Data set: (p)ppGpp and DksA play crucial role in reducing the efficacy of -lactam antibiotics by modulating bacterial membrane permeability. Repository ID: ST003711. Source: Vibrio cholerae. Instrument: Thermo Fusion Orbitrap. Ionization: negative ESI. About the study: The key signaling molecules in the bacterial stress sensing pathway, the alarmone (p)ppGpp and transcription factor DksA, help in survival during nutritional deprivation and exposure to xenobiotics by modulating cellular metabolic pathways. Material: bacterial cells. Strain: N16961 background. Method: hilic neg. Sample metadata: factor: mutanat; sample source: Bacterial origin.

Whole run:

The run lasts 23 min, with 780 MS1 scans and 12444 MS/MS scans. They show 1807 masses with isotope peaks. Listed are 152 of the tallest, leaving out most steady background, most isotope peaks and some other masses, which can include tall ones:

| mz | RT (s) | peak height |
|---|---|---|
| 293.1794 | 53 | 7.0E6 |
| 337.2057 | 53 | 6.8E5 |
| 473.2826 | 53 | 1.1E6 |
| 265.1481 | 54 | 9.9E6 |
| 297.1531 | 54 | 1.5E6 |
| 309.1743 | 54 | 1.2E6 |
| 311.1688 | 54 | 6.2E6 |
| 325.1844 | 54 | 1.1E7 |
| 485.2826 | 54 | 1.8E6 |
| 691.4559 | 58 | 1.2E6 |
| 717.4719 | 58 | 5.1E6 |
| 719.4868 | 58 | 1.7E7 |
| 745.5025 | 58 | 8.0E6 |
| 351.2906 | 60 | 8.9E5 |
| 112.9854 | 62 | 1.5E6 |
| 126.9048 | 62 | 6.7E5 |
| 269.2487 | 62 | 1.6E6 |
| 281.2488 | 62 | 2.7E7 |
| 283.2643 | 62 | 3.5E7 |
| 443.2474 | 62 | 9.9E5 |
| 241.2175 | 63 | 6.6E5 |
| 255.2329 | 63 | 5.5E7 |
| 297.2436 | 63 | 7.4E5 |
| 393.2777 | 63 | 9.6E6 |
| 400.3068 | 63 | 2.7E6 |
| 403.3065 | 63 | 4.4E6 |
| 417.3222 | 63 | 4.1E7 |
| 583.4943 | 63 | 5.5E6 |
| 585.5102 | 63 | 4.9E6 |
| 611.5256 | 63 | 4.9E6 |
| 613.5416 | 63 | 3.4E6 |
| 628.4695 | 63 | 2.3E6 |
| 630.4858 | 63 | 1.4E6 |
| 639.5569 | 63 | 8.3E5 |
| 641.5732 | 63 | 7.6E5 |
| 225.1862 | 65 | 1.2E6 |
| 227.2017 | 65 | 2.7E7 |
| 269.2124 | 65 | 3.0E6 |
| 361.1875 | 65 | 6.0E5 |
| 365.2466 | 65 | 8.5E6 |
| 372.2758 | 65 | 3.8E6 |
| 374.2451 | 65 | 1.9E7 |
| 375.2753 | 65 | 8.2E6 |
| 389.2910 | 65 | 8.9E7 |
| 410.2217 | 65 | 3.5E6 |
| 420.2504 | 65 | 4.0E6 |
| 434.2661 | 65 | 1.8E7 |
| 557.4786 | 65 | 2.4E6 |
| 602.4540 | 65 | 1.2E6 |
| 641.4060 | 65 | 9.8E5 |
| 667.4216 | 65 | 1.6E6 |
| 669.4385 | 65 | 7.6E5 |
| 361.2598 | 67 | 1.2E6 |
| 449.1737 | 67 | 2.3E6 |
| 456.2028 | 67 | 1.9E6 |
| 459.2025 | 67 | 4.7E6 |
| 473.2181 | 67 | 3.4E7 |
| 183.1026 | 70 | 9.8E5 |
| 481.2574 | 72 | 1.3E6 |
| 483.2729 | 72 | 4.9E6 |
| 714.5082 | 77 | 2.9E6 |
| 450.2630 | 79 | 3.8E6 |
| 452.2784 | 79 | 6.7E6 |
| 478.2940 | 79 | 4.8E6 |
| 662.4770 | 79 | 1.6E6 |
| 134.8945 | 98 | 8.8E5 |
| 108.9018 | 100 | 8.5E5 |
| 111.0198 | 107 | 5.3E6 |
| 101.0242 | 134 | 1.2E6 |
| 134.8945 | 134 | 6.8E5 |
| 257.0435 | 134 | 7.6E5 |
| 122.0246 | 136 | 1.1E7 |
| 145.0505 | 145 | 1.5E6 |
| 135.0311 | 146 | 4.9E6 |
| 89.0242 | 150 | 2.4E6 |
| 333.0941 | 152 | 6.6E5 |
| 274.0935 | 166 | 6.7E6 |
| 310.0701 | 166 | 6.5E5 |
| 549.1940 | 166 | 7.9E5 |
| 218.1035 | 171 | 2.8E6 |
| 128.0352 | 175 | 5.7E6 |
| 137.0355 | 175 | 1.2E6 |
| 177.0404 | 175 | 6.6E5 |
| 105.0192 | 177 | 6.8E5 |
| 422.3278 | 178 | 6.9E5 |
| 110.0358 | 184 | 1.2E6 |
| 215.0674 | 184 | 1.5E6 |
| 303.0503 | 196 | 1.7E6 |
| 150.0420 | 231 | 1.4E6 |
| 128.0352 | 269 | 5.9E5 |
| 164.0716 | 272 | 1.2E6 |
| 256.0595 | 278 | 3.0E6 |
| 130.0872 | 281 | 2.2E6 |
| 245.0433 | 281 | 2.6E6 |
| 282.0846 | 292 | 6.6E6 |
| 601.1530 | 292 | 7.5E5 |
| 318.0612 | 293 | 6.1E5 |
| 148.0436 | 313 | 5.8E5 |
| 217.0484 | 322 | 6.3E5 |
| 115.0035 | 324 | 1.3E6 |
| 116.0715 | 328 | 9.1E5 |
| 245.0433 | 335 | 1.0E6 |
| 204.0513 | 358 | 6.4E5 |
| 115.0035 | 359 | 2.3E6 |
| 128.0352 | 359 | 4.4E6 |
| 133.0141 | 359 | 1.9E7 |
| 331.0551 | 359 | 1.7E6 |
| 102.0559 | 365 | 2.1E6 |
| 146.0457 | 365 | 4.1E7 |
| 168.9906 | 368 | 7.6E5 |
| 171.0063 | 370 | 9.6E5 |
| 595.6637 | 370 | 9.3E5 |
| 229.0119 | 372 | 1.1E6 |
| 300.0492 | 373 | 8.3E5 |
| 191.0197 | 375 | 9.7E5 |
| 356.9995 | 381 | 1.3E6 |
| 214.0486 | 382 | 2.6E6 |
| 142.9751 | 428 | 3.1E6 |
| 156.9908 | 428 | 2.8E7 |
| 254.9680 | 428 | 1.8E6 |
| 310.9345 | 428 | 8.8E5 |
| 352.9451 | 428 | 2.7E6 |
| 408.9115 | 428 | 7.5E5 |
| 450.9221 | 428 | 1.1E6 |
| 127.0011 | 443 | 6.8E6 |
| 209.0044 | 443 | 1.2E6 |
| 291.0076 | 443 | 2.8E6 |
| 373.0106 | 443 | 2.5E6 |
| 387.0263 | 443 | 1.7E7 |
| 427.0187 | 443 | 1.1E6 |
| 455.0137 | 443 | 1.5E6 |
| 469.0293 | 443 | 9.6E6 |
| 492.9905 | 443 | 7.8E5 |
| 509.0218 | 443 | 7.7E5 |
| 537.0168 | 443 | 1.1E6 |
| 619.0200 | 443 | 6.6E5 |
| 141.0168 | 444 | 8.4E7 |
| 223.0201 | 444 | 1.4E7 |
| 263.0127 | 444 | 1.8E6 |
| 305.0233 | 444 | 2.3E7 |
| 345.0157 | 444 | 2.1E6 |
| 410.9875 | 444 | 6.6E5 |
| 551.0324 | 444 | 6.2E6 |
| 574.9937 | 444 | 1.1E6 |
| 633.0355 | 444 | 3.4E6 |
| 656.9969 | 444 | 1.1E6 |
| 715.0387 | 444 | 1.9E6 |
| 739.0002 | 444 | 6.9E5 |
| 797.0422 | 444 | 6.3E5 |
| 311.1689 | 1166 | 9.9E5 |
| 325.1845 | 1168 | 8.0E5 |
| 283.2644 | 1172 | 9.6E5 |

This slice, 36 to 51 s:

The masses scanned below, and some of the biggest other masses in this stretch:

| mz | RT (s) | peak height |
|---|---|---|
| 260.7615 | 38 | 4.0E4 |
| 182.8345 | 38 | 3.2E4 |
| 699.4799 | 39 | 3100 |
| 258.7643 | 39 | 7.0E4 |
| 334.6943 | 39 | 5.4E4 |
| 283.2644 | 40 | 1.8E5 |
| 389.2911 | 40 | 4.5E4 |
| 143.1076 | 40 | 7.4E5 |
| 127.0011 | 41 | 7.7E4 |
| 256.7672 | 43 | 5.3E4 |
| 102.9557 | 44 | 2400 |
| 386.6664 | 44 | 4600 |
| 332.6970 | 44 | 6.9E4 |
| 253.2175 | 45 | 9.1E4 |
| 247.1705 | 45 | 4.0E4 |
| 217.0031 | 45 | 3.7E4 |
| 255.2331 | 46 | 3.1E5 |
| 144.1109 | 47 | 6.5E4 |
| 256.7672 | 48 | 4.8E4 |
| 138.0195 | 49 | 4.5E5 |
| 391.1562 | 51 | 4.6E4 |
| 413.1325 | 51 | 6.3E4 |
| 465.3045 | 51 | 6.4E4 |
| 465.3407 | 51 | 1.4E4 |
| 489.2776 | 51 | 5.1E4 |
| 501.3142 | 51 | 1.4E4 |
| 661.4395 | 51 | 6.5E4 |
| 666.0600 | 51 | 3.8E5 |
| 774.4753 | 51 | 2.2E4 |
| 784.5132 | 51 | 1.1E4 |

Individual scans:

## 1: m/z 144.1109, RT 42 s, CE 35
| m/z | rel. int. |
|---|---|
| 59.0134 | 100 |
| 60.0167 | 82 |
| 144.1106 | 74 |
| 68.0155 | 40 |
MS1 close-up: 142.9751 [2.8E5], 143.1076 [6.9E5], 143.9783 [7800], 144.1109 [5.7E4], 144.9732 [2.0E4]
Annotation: The ion is C8H15O2-. The selected precursor is its M+1 isotope peak.

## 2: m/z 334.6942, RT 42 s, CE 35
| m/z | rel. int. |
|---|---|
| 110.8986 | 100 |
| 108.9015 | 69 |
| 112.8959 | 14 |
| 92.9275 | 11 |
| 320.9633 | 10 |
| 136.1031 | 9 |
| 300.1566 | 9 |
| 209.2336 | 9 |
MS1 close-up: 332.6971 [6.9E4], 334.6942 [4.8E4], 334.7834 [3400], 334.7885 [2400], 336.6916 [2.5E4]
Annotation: Reads as inorganic or metal-containing ion. (p = 0.80)

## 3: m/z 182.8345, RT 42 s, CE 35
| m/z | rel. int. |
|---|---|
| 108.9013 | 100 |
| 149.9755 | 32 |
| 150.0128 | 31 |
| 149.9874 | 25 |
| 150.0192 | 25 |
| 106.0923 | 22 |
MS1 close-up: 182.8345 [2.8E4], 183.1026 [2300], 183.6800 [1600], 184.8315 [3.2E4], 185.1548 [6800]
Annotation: Reads as inorganic or metal-containing ion. (p = 0.80)

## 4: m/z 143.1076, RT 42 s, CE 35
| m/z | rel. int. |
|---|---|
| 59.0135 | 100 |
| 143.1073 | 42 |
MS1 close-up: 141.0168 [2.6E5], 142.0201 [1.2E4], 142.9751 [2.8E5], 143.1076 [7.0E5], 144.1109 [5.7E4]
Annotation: Likely formula C8H16O2 ([M-H]-, ion C8H15O2-). (p = 0.76).
Peak formulas, by exact mass: 143.1073: C8H15O2- (precursor) | 59.0135: C2H3O2-
Candidates for C8H16O2 [M-H]-, with the chance of each: Hexyl acetate, CCCCCCOC(C)=O: 0.25 | something else: 0.75

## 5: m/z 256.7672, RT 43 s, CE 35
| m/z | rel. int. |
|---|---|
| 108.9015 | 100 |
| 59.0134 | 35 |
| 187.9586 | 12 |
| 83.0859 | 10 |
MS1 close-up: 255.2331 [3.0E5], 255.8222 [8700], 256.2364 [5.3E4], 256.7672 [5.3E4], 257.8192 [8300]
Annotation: Reads as inorganic or metal-containing ion. A better scan would help confirm this. (p = 0.78) The spectrum may be mixed.

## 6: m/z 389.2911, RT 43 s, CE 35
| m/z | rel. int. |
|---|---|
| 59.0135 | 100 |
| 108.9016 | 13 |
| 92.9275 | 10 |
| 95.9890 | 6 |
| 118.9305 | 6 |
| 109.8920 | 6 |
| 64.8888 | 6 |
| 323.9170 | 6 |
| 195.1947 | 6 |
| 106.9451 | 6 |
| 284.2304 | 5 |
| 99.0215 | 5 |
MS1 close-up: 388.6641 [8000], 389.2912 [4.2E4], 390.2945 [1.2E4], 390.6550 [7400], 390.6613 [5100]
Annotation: Ion formula probably C21H41O6-. A better scan would help confirm this. (p = 0.86).
Peak formulas, by exact mass: 59.0135: C2H3O2-

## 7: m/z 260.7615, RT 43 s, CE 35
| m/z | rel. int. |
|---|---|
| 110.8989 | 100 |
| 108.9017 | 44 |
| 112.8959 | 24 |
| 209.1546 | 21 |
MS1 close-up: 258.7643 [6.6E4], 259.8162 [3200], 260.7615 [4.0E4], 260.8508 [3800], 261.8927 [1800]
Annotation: Reads as inorganic or metal-containing ion. A better scan would help confirm this. (p = 0.78)

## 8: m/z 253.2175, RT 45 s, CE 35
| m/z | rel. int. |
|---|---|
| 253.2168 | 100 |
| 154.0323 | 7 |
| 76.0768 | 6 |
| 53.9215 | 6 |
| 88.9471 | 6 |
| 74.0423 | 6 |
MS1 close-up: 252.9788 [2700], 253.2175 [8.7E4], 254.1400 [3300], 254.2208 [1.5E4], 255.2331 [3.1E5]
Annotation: Ion formula probably C16H29O2-.

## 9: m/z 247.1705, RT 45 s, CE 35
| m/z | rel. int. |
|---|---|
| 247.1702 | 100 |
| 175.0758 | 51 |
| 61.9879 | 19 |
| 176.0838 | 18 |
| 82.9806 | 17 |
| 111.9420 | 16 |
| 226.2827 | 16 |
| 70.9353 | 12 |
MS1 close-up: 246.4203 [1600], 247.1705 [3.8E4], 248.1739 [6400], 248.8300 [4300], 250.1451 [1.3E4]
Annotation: The ion is C16H23O2-. A better scan would help confirm this.

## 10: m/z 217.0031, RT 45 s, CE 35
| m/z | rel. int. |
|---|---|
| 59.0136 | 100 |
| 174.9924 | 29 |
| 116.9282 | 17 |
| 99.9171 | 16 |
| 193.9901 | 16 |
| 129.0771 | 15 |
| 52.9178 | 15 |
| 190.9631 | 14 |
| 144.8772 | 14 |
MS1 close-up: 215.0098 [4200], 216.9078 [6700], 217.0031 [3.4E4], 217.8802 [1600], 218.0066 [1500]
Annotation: Precursor loses C2H2O to 174.9924. Tentative formulas, best first: C4H11O6P2-, score 0.15.

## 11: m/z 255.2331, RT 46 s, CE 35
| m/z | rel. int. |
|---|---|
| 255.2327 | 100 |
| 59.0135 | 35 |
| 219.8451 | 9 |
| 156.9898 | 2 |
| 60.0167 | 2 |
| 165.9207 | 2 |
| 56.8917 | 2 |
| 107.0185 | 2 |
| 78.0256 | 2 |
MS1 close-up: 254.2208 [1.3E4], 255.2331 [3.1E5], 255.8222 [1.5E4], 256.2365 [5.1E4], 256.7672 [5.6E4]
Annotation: The ion is C16H31O2-. A better scan would help confirm this. (p = 0.95).
Peak formulas, by exact mass: 255.2327: C16H31O2- (precursor) | 59.0135: C2H3O2-
Candidates for C16H32O2 [M-H]-, with the chance of each: tetradecan-2-yl acetate, CCCCCCCCCCCCC(C)OC(C)=O: 0.05 | Tetradecyl acetate, CCCCCCCCCCCCCCOC(C)=O: 0.04 | tetradecan-6-yl acetate, CCCCCCCCC(CCCCC)OC(C)=O: 0.03 | something else: 0.88

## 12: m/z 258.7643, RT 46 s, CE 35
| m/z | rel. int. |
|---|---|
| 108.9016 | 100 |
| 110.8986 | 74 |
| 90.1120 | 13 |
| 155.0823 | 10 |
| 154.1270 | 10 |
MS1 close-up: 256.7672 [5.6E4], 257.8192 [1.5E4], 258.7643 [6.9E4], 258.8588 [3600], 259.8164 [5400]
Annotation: Reads as inorganic or metal-containing ion. (p = 0.65)

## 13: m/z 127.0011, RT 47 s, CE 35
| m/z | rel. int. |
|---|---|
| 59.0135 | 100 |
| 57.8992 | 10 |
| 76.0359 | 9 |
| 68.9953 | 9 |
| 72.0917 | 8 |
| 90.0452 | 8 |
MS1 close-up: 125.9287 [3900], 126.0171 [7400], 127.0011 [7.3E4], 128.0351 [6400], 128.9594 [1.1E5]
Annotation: Ion formula probably C3H2F3O2-. A better scan would help confirm this. Much of the strong signal is not assigned to this ion.

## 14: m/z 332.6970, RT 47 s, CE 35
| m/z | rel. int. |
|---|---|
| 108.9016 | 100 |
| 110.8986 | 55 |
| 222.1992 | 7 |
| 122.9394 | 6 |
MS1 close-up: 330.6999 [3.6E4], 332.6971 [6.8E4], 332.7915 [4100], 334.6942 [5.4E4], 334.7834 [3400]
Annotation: Reads as inorganic or metal-containing ion. (p = 0.65)

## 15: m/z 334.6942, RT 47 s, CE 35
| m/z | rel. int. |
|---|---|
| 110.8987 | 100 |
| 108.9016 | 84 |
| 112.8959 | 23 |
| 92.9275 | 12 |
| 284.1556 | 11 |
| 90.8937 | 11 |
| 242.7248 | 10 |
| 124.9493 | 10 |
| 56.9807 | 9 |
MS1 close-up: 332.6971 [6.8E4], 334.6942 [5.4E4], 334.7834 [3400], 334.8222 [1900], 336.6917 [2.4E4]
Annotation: Reads as inorganic or metal-containing ion. (p = 0.80)

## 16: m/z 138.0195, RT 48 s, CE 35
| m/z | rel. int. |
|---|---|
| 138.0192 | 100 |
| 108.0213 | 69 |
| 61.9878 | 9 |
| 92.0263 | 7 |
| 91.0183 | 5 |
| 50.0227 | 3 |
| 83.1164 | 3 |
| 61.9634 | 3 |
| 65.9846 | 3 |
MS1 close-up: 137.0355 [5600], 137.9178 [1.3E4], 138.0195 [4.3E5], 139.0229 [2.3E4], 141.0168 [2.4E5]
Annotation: The ion is C6H4NO3-.

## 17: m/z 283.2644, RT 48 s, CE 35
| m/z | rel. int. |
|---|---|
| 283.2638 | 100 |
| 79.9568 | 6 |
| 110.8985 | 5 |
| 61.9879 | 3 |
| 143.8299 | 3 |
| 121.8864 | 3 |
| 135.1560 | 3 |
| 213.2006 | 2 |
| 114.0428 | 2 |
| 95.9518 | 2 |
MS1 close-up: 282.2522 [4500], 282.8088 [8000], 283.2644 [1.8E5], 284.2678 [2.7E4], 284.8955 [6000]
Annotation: Ion formula probably C18H35O2-.

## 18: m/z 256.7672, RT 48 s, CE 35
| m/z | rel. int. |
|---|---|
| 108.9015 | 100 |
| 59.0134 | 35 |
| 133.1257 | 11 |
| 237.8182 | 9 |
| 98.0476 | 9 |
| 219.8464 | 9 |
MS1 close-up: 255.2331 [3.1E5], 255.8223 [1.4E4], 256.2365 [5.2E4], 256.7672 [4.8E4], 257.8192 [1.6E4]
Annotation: Reads as inorganic or metal-containing ion. (p = 0.80) The spectrum may be mixed.

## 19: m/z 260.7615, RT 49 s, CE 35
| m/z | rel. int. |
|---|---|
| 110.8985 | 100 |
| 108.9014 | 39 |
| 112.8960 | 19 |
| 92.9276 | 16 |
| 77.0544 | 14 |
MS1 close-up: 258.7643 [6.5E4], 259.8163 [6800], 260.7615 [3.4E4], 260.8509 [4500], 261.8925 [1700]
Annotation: Reads as inorganic or metal-containing ion. A better scan would help confirm this. (p = 0.78)

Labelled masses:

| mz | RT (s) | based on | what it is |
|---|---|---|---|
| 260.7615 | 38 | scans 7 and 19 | probably an inorganic or metal-containing ion |
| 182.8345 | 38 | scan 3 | probably an inorganic or metal-containing ion |
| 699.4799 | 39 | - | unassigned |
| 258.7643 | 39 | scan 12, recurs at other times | probably an inorganic or metal-containing ion (perhaps background, or a peak's tail) |
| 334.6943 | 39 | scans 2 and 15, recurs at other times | probably an inorganic or metal-containing ion (perhaps background, or a peak's tail) |
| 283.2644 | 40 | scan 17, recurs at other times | tentatively C18H35O2- (perhaps background, or a peak's tail) |
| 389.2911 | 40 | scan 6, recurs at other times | tentatively C21H41O6- (perhaps background, or a peak's tail) |
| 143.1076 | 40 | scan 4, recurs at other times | probably C8H16O2 [M-H]- (perhaps background, or a peak's tail) |
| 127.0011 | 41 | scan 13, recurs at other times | tentatively C3H2F3O2- (the spectrum may be mixed) (perhaps background, or a peak's tail) |
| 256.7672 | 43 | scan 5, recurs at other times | probably an inorganic or metal-containing ion (perhaps background, or a peak's tail) |
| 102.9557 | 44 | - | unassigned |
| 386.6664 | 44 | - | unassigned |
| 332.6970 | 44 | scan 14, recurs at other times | probably an inorganic or metal-containing ion (perhaps background, or a peak's tail) |
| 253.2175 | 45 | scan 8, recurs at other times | tentatively C16H29O2- (perhaps background, or a peak's tail) |
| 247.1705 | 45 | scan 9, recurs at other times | probably C16H23O2- (perhaps background, or a peak's tail) |
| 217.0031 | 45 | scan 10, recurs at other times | unassigned (perhaps background, or a peak's tail) |
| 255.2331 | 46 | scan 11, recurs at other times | probably C16H31O2- (perhaps background, or a peak's tail) |
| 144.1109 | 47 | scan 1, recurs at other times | perhaps an isotope peak of C8H15O2- (perhaps background, or a peak's tail) |
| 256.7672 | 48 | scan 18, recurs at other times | probably an inorganic or metal-containing ion (perhaps background, or a peak's tail) |
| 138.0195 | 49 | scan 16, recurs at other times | probably C6H4NO3- (perhaps background, or a peak's tail) |
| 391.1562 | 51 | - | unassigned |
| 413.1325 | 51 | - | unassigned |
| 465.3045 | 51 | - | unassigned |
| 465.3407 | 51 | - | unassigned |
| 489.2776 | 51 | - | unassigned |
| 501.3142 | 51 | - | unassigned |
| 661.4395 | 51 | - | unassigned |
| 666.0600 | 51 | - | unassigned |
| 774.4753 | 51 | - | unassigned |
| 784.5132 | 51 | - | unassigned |